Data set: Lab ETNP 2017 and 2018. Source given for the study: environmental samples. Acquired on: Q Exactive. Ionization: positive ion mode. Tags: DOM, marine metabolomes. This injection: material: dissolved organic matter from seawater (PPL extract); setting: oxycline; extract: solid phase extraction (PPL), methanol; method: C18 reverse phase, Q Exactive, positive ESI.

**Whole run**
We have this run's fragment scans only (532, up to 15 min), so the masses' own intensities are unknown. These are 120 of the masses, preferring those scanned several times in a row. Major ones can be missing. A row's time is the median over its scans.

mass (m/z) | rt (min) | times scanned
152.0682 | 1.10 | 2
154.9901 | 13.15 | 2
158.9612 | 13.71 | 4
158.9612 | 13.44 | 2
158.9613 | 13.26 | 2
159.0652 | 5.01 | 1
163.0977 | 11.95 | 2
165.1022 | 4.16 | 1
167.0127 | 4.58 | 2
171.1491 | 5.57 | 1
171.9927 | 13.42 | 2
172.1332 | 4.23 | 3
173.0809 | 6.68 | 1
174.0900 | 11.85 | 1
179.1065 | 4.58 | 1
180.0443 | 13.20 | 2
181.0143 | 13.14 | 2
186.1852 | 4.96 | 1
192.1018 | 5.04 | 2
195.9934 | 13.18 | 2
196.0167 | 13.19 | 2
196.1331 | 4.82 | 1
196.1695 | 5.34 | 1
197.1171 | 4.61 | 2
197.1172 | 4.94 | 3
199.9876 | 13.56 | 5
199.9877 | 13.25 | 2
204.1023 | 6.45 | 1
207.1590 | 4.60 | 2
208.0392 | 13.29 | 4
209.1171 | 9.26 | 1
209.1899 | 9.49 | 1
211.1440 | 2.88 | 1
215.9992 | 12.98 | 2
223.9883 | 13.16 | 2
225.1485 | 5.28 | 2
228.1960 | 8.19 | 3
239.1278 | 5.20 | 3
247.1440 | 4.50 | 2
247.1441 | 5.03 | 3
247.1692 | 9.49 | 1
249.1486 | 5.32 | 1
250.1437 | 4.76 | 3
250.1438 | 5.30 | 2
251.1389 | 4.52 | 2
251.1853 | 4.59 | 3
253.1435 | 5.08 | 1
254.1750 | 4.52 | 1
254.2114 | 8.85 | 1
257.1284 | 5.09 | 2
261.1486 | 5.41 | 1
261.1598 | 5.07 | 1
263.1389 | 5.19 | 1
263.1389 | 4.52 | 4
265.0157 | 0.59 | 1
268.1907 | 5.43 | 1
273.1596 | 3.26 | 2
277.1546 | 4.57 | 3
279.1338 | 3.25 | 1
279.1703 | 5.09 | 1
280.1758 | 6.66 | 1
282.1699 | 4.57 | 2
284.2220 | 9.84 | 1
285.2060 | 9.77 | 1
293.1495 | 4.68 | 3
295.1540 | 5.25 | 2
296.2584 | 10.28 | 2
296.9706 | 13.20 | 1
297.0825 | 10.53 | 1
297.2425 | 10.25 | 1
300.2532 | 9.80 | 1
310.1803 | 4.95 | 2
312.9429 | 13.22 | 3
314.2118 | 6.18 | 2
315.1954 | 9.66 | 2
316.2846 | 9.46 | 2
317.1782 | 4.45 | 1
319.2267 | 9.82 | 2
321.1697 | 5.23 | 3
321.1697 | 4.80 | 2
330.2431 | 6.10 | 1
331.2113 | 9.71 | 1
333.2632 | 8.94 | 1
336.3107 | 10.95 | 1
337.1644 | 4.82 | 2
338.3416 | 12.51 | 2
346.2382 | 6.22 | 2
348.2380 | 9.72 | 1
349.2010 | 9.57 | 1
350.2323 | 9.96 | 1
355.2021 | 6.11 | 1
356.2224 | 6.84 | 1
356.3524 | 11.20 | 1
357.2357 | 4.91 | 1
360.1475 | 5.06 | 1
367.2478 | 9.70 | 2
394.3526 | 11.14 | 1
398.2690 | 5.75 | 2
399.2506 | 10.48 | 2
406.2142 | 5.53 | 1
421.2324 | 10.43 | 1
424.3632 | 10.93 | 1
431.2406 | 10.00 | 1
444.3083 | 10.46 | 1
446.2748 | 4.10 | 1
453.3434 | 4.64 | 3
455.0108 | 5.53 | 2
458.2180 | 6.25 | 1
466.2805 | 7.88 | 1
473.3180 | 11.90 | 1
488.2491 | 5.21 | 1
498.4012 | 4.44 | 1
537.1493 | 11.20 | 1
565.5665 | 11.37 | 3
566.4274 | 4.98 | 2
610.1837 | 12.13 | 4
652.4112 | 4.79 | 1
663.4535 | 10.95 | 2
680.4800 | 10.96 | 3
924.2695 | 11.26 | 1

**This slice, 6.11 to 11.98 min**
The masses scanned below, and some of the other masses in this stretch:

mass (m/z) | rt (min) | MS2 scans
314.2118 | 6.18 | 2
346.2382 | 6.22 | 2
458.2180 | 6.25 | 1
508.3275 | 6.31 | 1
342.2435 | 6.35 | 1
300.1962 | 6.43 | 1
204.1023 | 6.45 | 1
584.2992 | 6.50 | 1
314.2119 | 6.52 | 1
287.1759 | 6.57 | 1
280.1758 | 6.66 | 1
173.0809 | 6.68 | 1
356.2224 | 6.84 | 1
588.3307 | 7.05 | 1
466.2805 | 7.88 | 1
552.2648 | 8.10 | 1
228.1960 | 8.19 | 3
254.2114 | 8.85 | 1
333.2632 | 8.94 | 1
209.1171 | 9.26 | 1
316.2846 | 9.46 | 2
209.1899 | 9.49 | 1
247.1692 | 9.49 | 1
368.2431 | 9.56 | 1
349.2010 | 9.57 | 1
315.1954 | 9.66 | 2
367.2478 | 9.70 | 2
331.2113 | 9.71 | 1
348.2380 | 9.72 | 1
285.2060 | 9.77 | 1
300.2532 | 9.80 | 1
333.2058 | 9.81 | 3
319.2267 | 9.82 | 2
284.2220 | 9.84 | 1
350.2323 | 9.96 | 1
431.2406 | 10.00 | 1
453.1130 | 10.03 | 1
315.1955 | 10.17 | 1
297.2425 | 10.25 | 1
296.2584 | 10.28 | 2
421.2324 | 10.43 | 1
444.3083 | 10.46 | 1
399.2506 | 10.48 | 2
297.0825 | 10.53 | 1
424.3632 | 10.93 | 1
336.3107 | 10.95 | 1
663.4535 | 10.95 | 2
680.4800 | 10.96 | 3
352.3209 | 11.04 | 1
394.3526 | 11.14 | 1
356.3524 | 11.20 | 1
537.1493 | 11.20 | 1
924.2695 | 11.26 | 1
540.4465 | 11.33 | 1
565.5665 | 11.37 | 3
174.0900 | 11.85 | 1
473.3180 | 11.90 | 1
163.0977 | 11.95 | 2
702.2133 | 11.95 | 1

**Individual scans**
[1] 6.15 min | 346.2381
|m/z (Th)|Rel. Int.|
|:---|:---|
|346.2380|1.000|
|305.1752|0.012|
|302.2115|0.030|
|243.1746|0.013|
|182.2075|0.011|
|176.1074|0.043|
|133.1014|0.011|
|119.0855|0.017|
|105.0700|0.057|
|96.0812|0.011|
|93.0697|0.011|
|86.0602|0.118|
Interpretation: Ion formula probably C21H32NO3+. Another ion of the same compound would help confirm this.
Assigned peaks: 86.0602: C4H8NO+; 93.0697: C7H9+; 96.0812: C6H10N+; 105.0700: C8H9+; 119.0855: C9H11+; 133.1014: C10H13+; 176.1074: C11H14NO+; 243.1746: C17H23O+; 302.2115: C19H28NO2+; 346.2380: precursor

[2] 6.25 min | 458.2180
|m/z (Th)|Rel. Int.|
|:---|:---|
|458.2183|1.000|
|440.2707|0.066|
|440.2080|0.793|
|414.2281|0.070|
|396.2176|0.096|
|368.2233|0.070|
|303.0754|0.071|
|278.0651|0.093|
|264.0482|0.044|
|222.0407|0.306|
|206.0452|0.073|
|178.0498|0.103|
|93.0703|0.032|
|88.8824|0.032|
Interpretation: Ion C25H32NO7+, likely [M+H]+ of C25H31NO7; structure open.
Assigned peaks: 93.0703: C7H9+; 178.0498: C9H8NO3+; 206.0452: C10H8NO4+; 222.0407: C10H8NO5+; 278.0651: C13H12NO6+; 368.2233: C23H30NO3+; 396.2176: C24H30NO4+; 414.2281: C24H32NO5+; 440.2080: C25H30NO6+; 458.2183: precursor
Chance of each structure for C25H31NO7 [M+H]+: Thallusin, CC1(C)CCCC2(C)C1CCC1(C)OC(C(=O)O)=C(c3ccc(C(=O)O)nc3C(=O)O)CC12 (0.34); something else (0.66)

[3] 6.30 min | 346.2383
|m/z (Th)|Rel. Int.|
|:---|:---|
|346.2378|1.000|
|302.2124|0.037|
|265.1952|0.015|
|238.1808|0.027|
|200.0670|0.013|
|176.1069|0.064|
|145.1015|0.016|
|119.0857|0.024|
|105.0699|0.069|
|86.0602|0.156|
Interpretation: Ranked ion formulas (unconfirmed): C21H32NO3+, score 0.84. If right, neutral C21H31NO3, [M+H]+. If C21H32NO3+: fragments: 302.2124 C19H28NO2+, 265.1952 C20H25+, 238.1808 C14H24NO2+, 176.1069 C11H14NO+, 145.1015 C11H13+, 119.0857 C9H11+, 105.0699 C8H9+, 86.0602 C4H8NO+.

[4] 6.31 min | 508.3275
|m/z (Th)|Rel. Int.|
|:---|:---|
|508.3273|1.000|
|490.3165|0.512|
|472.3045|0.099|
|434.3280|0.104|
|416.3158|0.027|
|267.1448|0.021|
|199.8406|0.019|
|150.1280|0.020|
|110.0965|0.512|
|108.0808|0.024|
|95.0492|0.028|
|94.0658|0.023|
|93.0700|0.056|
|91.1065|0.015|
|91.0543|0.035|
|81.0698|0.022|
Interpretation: The ion is C28H46NO7+.
Assigned peaks: 81.0698: C6H9+; 91.0543: C7H7+; 93.0700: C7H9+; 94.0658: C6H8N+; 95.0492: C6H7O+; 108.0808: C7H10N+; 110.0965: C7H12N+; 267.1448: C11H23O7+; 416.3158: C26H42NO3+; 434.3280: C26H44NO4+; 472.3045: C28H42NO5+; 490.3165: C28H44NO6+; 508.3273: precursor

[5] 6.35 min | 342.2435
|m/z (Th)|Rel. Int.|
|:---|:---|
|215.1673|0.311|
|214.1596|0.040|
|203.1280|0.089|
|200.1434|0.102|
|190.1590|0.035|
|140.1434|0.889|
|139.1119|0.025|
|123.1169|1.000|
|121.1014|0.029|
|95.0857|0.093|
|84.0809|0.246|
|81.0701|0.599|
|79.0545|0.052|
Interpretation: Ranked ion formulas (unconfirmed): C22H32NO2+, score 0.75. If C22H32NO2+: fragments: 200.1434 C14H18N+, 140.1434 C9H18N+, 123.1169 C9H15+, 95.0857 C7H11+, 84.0809 C5H10N+, 81.0701 C6H9+, 79.0545 C6H7+.

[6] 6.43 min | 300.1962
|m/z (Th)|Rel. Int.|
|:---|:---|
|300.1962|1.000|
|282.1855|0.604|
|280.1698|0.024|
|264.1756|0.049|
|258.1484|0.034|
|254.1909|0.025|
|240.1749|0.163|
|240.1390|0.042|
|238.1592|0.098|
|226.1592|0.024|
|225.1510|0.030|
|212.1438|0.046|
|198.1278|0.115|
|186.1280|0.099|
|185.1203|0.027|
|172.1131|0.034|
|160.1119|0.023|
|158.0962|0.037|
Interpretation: Ion C19H26NO2+, likely [M+H]+ of C19H25NO2; structure open.
Assigned peaks: 158.0962: C11H12N+; 172.1131: C12H14N+; 186.1280: C13H16N+; 198.1278: C14H16N+; 212.1438: C15H18N+; 226.1592: C16H20N+; 238.1592: C17H20N+; 240.1390: C16H18NO+; 240.1749: C17H22N+; 254.1909: C18H24N+; 258.1484: C16H20NO2+; 264.1756: C19H22N+; 282.1855: C19H24NO+; 300.1962: precursor

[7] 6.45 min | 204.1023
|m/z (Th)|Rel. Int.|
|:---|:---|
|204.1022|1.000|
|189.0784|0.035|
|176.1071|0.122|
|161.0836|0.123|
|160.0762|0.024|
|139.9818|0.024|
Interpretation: Ion C12H14NO2+, likely [M+H]+ of C12H13NO2; structure open.
Assigned peaks: 160.0762: C10H10NO+; 161.0836: C10H11NO+•; 176.1071: C11H14NO+; 189.0784: C11H11NO2+•; 204.1022: precursor

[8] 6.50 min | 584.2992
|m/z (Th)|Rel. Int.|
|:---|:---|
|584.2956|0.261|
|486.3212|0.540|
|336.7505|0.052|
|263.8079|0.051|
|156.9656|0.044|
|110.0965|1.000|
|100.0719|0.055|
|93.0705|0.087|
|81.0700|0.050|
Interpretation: Ranked ion formulas (unconfirmed): C29H47NO9P+, score 0.49. Neutral losses: H3PO4 to 486.3212. Small ions: 110.0965 C7H12N+, 93.0705 C7H9+, 81.0700 C6H9+.

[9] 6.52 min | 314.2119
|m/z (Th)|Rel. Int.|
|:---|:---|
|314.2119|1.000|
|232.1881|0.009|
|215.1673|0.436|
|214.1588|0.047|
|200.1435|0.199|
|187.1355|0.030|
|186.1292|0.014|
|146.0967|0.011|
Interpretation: Formula only (level 4): C20H27NO2, [M+H]+.
Assigned peaks: 200.1435: C14H18N+; 214.1588: C15H20N+; 215.1673: C15H21N+•; 314.2119: precursor

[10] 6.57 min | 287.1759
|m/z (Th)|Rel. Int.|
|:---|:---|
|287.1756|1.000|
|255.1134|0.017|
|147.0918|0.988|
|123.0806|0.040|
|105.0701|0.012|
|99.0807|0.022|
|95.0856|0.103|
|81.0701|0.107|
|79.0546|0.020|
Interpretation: Ion C17H23N2O2+, likely [M+H]+ of C17H22N2O2; structure open.
Assigned peaks: 81.0701: C6H9+; 95.0856: C7H11+; 123.0806: C8H11O+; 147.0918: C9H11N2+; 287.1756: precursor

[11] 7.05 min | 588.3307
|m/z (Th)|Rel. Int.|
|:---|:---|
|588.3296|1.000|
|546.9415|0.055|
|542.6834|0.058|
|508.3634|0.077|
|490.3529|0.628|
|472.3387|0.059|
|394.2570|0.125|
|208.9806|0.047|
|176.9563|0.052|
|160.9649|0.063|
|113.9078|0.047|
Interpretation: Neutral losses: HPO3 to 508.3634, H3PO4 to 490.3529.

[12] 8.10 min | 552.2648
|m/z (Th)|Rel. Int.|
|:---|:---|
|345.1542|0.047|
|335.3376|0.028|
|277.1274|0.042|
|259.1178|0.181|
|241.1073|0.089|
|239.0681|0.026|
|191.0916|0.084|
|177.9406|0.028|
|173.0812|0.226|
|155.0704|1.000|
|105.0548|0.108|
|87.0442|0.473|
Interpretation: Likely CC(O)CC(=O)OC(C)CC(=O)OC(C)CC(=O)OC(C)CC(=O)OC(C)CC(=O)OC(C)CC(=O)O (C24H38O13, [M+NH4]+). Likely class: Carboxylic acids and derivatives.
Assigned peaks: 87.0442: C4H7O2+; 105.0548: C4H9O3+; 155.0704: C8H11O3+; 173.0812: C8H13O4+; 191.0916: C8H15O5+; 241.1073: C12H17O5+; 259.1178: C12H19O6+; 277.1274: C12H21O7+; 345.1542: C16H25O8+
Chance of each structure for C24H38O13 [M+NH4]+: CC(O)CC(=O)OC(C)CC(=O)OC(C)CC(=O)OC(C)CC(=O)OC(C)CC(=O)OC(C)CC(=O)O (0.76); something else (0.24)

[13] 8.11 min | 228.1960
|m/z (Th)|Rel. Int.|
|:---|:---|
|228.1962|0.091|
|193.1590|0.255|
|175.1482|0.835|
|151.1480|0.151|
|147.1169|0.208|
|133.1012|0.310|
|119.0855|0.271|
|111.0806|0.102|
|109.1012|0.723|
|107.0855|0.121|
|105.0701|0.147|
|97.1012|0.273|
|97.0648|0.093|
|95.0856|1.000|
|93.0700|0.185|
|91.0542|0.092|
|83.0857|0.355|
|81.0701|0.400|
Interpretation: The ion is C13H26NO2+.
Assigned peaks: 81.0701: C6H9+; 83.0857: C6H11+; 91.0542: C7H7+; 93.0700: C7H9+; 95.0856: C7H11+; 97.0648: C6H9O+; 97.1012: C7H13+; 105.0701: C8H9+; 107.0855: C8H11+; 109.1012: C8H13+; 111.0806: C7H11O+; 119.0855: C9H11+; 133.1012: C10H13+; 147.1169: C11H15+; 151.1480: C11H19+; 175.1482: C13H19+; 193.1590: C13H21O+; 228.1962: precursor

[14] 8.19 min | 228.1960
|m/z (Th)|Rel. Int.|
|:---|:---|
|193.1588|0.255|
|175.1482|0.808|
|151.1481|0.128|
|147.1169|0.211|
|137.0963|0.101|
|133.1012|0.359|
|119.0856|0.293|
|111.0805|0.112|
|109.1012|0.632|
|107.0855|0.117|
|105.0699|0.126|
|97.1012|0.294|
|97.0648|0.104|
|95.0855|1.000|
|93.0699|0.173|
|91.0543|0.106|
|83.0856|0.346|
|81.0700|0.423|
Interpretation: The ion is C13H26NO2+. Likely class: Fatty Acyls.
Assigned peaks: 81.0700: C6H9+; 83.0856: C6H11+; 91.0543: C7H7+; 93.0699: C7H9+; 95.0855: C7H11+; 97.0648: C6H9O+; 97.1012: C7H13+; 105.0699: C8H9+; 107.0855: C8H11+; 109.1012: C8H13+; 111.0805: C7H11O+; 119.0856: C9H11+; 133.1012: C10H13+; 147.1169: C11H15+; 151.1481: C11H19+; 175.1482: C13H19+; 193.1588: C13H21O+

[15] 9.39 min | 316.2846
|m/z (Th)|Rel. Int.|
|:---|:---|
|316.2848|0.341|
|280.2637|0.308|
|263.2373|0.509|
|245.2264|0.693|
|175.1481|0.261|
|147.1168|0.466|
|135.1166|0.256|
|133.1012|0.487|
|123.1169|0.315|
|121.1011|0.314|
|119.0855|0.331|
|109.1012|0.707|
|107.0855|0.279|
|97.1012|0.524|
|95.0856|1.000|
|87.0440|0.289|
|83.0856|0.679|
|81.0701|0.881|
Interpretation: The ion is C18H38NO3+.
Assigned peaks: 81.0701: C6H9+; 83.0856: C6H11+; 87.0440: C4H7O2+; 95.0856: C7H11+; 97.1012: C7H13+; 107.0855: C8H11+; 109.1012: C8H13+; 119.0855: C9H11+; 121.1011: C9H13+; 123.1169: C9H15+; 133.1012: C10H13+; 135.1166: C10H15+; 147.1168: C11H15+; 245.2264: C18H29+; 263.2373: C18H31O+; 280.2637: C18H34NO+; 316.2848: precursor

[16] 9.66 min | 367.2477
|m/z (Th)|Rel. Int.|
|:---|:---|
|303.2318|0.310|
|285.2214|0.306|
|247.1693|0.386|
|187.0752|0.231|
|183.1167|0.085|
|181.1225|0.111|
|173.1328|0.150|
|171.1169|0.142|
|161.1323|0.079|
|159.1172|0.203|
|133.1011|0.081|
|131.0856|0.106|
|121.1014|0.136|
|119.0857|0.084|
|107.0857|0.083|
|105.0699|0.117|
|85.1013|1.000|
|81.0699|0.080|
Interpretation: The ion is C21H35O5+.
Assigned peaks: 81.0699: C6H9+; 85.1013: C6H13+; 105.0699: C8H9+; 107.0857: C8H11+; 119.0857: C9H11+; 121.1014: C9H13+; 131.0856: C10H11+; 133.1011: C10H13+; 159.1172: C12H15+; 161.1323: C12H17+; 171.1169: C13H15+; 173.1328: C13H17+; 181.1225: C11H17O2+; 183.1167: C14H15+; 187.0752: C12H11O2+; 247.1693: C16H23O2+; 285.2214: C20H29O+; 303.2318: C20H31O2+

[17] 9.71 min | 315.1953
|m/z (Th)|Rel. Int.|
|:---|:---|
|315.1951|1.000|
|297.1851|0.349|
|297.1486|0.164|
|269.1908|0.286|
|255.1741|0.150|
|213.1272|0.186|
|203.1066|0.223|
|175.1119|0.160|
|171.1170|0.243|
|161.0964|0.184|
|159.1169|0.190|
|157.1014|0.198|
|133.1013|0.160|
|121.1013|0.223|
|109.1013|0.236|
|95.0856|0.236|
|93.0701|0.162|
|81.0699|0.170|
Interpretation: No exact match. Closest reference: 7-hydroxy-10-(hydroxymethyl)-4,8,11,15-tetramethylbicyclo[11.2.0]pentadeca-4,8,14-trien-6-one, CC1=CC(=O)C(O)C(C)=CC(CO)C(C)CC2C=C(C)C2CC1 ([M+H-H2O]+ 301.2162), shifted by +13.9793 (+O -H2). 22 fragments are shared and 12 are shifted. Ion formula C20H27O3+. Treat the relationship as a lead only.
Assigned peaks: 81.0699: C6H9+; 93.0701: C7H9+; 95.0856: C7H11+; 109.1013: C8H13+; 121.1013: C9H13+; 133.1013: C10H13+; 157.1014: C12H13+; 159.1169: C12H15+; 161.0964: C11H13O+; 171.1170: C13H15+; 175.1119: C12H15O+; 203.1066: C13H15O2+; 213.1272: C15H17O+; 269.1908: C19H25O+; 297.1851: C20H25O2+; 315.1951: precursor

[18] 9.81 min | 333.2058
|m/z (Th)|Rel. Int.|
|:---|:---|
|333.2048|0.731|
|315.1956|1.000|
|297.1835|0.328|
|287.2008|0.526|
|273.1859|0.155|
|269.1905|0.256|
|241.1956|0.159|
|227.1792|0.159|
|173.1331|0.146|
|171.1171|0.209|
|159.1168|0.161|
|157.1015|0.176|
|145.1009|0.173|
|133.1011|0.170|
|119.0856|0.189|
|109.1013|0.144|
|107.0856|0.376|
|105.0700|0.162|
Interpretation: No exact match. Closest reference: a known compound, CC1CCC2(C)C(CO)=CCCC2C1(C)CCC(=CC(=O)O)CO ([M+H-H2O]+ 319.2268), shifted by +13.9793 (+O -H2). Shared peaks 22, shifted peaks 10. Ion formula C20H29O4+. The link is tentative.
Assigned peaks: 105.0700: C8H9+; 107.0856: C8H11+; 109.1013: C8H13+; 119.0856: C9H11+; 133.1011: C10H13+; 145.1009: C11H13+; 157.1015: C12H13+; 159.1168: C12H15+; 171.1171: C13H15+; 173.1331: C13H17+; 269.1905: C19H25O+; 287.2008: C19H27O2+; 315.1956: C20H27O3+; 333.2048: precursor

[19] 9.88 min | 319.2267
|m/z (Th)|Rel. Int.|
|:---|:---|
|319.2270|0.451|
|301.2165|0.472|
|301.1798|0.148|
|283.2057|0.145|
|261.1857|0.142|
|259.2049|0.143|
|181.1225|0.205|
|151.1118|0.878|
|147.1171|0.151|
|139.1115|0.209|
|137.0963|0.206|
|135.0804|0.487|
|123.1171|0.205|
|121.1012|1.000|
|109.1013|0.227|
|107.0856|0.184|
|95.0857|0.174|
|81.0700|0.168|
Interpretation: The ion is C20H31O3+.
Assigned peaks: 81.0700: C6H9+; 95.0857: C7H11+; 107.0856: C8H11+; 109.1013: C8H13+; 121.1012: C9H13+; 123.1171: C9H15+; 135.0804: C9H11O+; 137.0963: C9H13O+; 139.1115: C9H15O+; 147.1171: C11H15+; 151.1118: C10H15O+; 181.1225: C11H17O2+; 259.2049: C18H27O+; 261.1857: C17H25O2+; 283.2057: C20H27O+; 301.2165: C20H29O2+; 319.2270: precursor

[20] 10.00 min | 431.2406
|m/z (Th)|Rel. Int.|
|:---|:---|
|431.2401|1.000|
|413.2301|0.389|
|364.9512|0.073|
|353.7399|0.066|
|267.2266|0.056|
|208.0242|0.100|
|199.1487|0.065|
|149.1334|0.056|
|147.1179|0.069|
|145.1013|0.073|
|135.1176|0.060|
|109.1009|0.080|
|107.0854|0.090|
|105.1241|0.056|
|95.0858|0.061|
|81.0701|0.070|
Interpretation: Ion formula probably C23H36NaO6+.
Assigned peaks: 81.0701: C6H9+; 95.0858: C7H11+; 107.0854: C8H11+; 109.1009: C8H13+; 135.1176: C10H15+; 145.1013: C11H13+; 149.1334: C11H17+; 199.1487: C15H19+; 413.2301: C23H34NaO5+; 431.2401: precursor

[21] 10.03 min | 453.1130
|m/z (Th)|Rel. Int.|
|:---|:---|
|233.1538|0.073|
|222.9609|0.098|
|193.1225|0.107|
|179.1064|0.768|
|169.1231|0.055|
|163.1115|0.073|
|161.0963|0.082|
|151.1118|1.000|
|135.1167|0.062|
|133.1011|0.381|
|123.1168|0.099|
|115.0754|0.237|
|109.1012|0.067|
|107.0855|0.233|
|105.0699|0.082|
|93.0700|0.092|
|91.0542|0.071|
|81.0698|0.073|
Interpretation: Ranked ion formulas (unconfirmed): C19H21N2O11+, score 0.26; C15H27NaO12P+, score 0.12. Small ions: 163.1115 C11H15O+, 151.1118 C10H15O+, 135.1167 C10H15+, 133.1011 C10H13+, 123.1168 C9H15+, 115.0754 C6H11O2+, 109.1012 C8H13+, 107.0855 C8H11+, 105.0699 C8H9+, 93.0700 C7H9+, 91.0542 C7H7+, 81.0698 C6H9+.

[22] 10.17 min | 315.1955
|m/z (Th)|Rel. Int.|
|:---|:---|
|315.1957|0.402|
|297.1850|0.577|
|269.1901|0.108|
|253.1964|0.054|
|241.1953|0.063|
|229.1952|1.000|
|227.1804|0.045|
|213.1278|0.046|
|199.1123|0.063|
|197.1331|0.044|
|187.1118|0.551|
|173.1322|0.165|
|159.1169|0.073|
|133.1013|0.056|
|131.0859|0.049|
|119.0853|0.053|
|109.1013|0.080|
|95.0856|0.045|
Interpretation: The ion is C20H27O3+. Likely class: Prenol lipids.
Assigned peaks: 95.0856: C7H11+; 109.1013: C8H13+; 119.0853: C9H11+; 131.0859: C10H11+; 133.1013: C10H13+; 159.1169: C12H15+; 173.1322: C13H17+; 187.1118: C13H15O+; 197.1331: C15H17+; 199.1123: C14H15O+; 213.1278: C15H17O+; 227.1804: C17H23+; 229.1952: C17H25+; 241.1953: C18H25+; 269.1901: C19H25O+; 297.1850: C20H25O2+; 315.1957: precursor

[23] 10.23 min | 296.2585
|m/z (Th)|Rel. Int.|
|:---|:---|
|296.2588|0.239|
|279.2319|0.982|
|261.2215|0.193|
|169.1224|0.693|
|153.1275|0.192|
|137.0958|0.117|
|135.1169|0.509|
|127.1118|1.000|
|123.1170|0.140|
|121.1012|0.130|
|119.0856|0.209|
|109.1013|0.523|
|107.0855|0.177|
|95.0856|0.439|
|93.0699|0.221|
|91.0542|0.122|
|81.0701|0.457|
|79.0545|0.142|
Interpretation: The ion is C18H34NO2+.
Assigned peaks: 79.0545: C6H7+; 81.0701: C6H9+; 91.0542: C7H7+; 93.0699: C7H9+; 95.0856: C7H11+; 107.0855: C8H11+; 109.1013: C8H13+; 119.0856: C9H11+; 121.1012: C9H13+; 123.1170: C9H15+; 127.1118: C8H15O+; 135.1169: C10H15+; 137.0958: C9H13O+; 153.1275: C10H17O+; 169.1224: C10H17O2+; 261.2215: C18H29O+; 279.2319: C18H31O2+; 296.2588: precursor

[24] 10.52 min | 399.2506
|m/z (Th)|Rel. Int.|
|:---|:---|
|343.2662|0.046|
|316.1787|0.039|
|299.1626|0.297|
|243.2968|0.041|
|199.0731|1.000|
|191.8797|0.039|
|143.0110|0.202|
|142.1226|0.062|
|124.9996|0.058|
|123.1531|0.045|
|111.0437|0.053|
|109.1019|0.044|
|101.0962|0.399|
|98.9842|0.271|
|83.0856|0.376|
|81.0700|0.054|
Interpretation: Formula C18H39O7P, ion [M+H]+. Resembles Tri(butoxyethyl)phosphate (CCCCOCCOP(=O)(OCCOCCCC)OCCOCCCC) but not peak for peak; possibly an isomer.
Assigned peaks: 83.0856: C6H11+; 98.9842: H4O4P+; 101.0962: C6H13O+; 124.9996: C2H6O4P+; 143.0110: C2H8O5P+; 199.0731: C6H16O5P+; 299.1626: C12H28O6P+

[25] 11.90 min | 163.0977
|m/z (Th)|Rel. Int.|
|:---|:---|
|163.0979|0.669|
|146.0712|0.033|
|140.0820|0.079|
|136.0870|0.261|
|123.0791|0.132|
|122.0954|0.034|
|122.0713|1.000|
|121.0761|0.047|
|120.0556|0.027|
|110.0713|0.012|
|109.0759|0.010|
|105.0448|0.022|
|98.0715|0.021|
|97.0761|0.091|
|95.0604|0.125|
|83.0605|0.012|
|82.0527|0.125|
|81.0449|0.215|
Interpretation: The ion is C8H11N4+.
Assigned peaks: 81.0449: C4H5N2+; 95.0604: C5H7N2+; 97.0761: C5H9N2+; 121.0761: C7H9N2+; 122.0713: C6H8N3+; 123.0791: C6H9N3+•; 136.0870: C7H10N3+; 163.0979: precursor

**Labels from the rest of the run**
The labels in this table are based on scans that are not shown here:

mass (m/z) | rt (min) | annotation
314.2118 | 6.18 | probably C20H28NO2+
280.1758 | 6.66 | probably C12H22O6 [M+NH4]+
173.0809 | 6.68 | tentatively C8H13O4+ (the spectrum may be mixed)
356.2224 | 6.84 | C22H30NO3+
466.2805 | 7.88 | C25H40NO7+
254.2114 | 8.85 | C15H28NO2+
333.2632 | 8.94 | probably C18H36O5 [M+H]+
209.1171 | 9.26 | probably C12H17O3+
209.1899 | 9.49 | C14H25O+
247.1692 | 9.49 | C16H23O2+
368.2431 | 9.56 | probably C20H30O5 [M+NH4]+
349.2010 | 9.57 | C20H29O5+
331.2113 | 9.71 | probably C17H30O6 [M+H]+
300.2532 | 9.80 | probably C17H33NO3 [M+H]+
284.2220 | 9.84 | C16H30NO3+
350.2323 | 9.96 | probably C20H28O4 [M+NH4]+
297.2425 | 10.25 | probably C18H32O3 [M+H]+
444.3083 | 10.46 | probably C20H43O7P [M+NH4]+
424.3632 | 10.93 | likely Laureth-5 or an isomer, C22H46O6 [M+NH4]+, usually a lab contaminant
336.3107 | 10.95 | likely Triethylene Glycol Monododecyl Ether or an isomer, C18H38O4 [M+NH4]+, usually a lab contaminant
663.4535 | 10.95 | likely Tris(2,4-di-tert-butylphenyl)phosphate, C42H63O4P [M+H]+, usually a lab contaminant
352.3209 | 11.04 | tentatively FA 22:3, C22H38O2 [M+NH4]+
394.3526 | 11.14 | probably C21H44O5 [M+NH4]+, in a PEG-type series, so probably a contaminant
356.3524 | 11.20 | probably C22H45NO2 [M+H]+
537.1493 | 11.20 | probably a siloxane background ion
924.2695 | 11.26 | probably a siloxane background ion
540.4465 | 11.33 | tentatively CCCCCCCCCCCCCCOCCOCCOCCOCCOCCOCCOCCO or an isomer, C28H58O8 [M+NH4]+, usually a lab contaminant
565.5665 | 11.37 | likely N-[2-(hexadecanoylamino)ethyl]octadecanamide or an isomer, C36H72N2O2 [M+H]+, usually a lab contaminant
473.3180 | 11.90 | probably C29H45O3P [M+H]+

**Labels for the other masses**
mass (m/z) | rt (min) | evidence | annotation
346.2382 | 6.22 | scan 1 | tentatively C21H32NO3+
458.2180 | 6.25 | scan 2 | probably C25H31NO7 [M+H]+
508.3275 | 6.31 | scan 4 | C28H46NO7+
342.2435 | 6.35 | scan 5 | no label
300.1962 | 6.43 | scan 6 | probably C19H25NO2 [M+H]+
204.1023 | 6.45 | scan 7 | probably C12H13NO2 [M+H]+
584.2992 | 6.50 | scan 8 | no label
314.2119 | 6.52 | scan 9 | probably C20H27NO2 [M+H]+
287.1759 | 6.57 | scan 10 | probably C17H22N2O2 [M+H]+
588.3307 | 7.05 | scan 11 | no label
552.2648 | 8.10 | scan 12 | likely CC(O)CC(=O)OC(C)CC(=O)OC(C)CC(=O)OC(C)CC(=O)OC(C)CC(=O)OC(C)CC(=O)O, C24H38O13 [M+NH4]+, usually a lab contaminant
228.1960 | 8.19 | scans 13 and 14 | C13H26NO2+
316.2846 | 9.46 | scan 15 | C18H38NO3+
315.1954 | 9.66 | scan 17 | C20H27O3+
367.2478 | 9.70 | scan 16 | C21H35O5+
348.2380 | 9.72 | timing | probably [M+NH4]+ of the molecule that gives 331.2113 (C17H30O6)
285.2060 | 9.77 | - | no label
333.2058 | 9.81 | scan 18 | C20H29O4+
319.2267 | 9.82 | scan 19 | C20H31O3+
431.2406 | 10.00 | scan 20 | tentatively C23H36NaO6+
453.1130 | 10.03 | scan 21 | no label
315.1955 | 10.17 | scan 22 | C20H27O3+
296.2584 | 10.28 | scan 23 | C18H34NO2+
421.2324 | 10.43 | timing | probably [M+Na]+ of the molecule that gives 399.2506 (tentatively Tri(butoxyethyl)phosphate or an isomer), usually a lab contaminant
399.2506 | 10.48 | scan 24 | tentatively Tri(butoxyethyl)phosphate or an isomer, C18H39O7P [M+H]+, usually a lab contaminant
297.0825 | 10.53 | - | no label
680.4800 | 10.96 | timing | probably [M+NH4]+ of the molecule that gives 663.4535 (likely Tris(2,4-di-tert-butylphenyl)phosphate), usually a lab contaminant
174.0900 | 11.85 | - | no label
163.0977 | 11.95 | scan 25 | C8H11N4+
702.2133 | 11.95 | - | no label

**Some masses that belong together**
- At 9.71 min, 2 masses probably come from one molecule, C17H30O6: 331.2113 [M+H]+ and 348.2380 [M+NH4]+.
- At 10.48 min, 2 masses probably come from one molecule, tentatively Tri(butoxyethyl)phosphate or an isomer (C18H39O7P), usually a lab contaminant: 399.2506 [M+H]+ and 421.2324 [M+Na]+.
- At 10.95 min, 2 masses probably come from one molecule, likely Tris(2,4-di-tert-butylphenyl)phosphate (C42H63O4P), usually a lab contaminant: 663.4535 [M+H]+ and 680.4800 [M+NH4]+.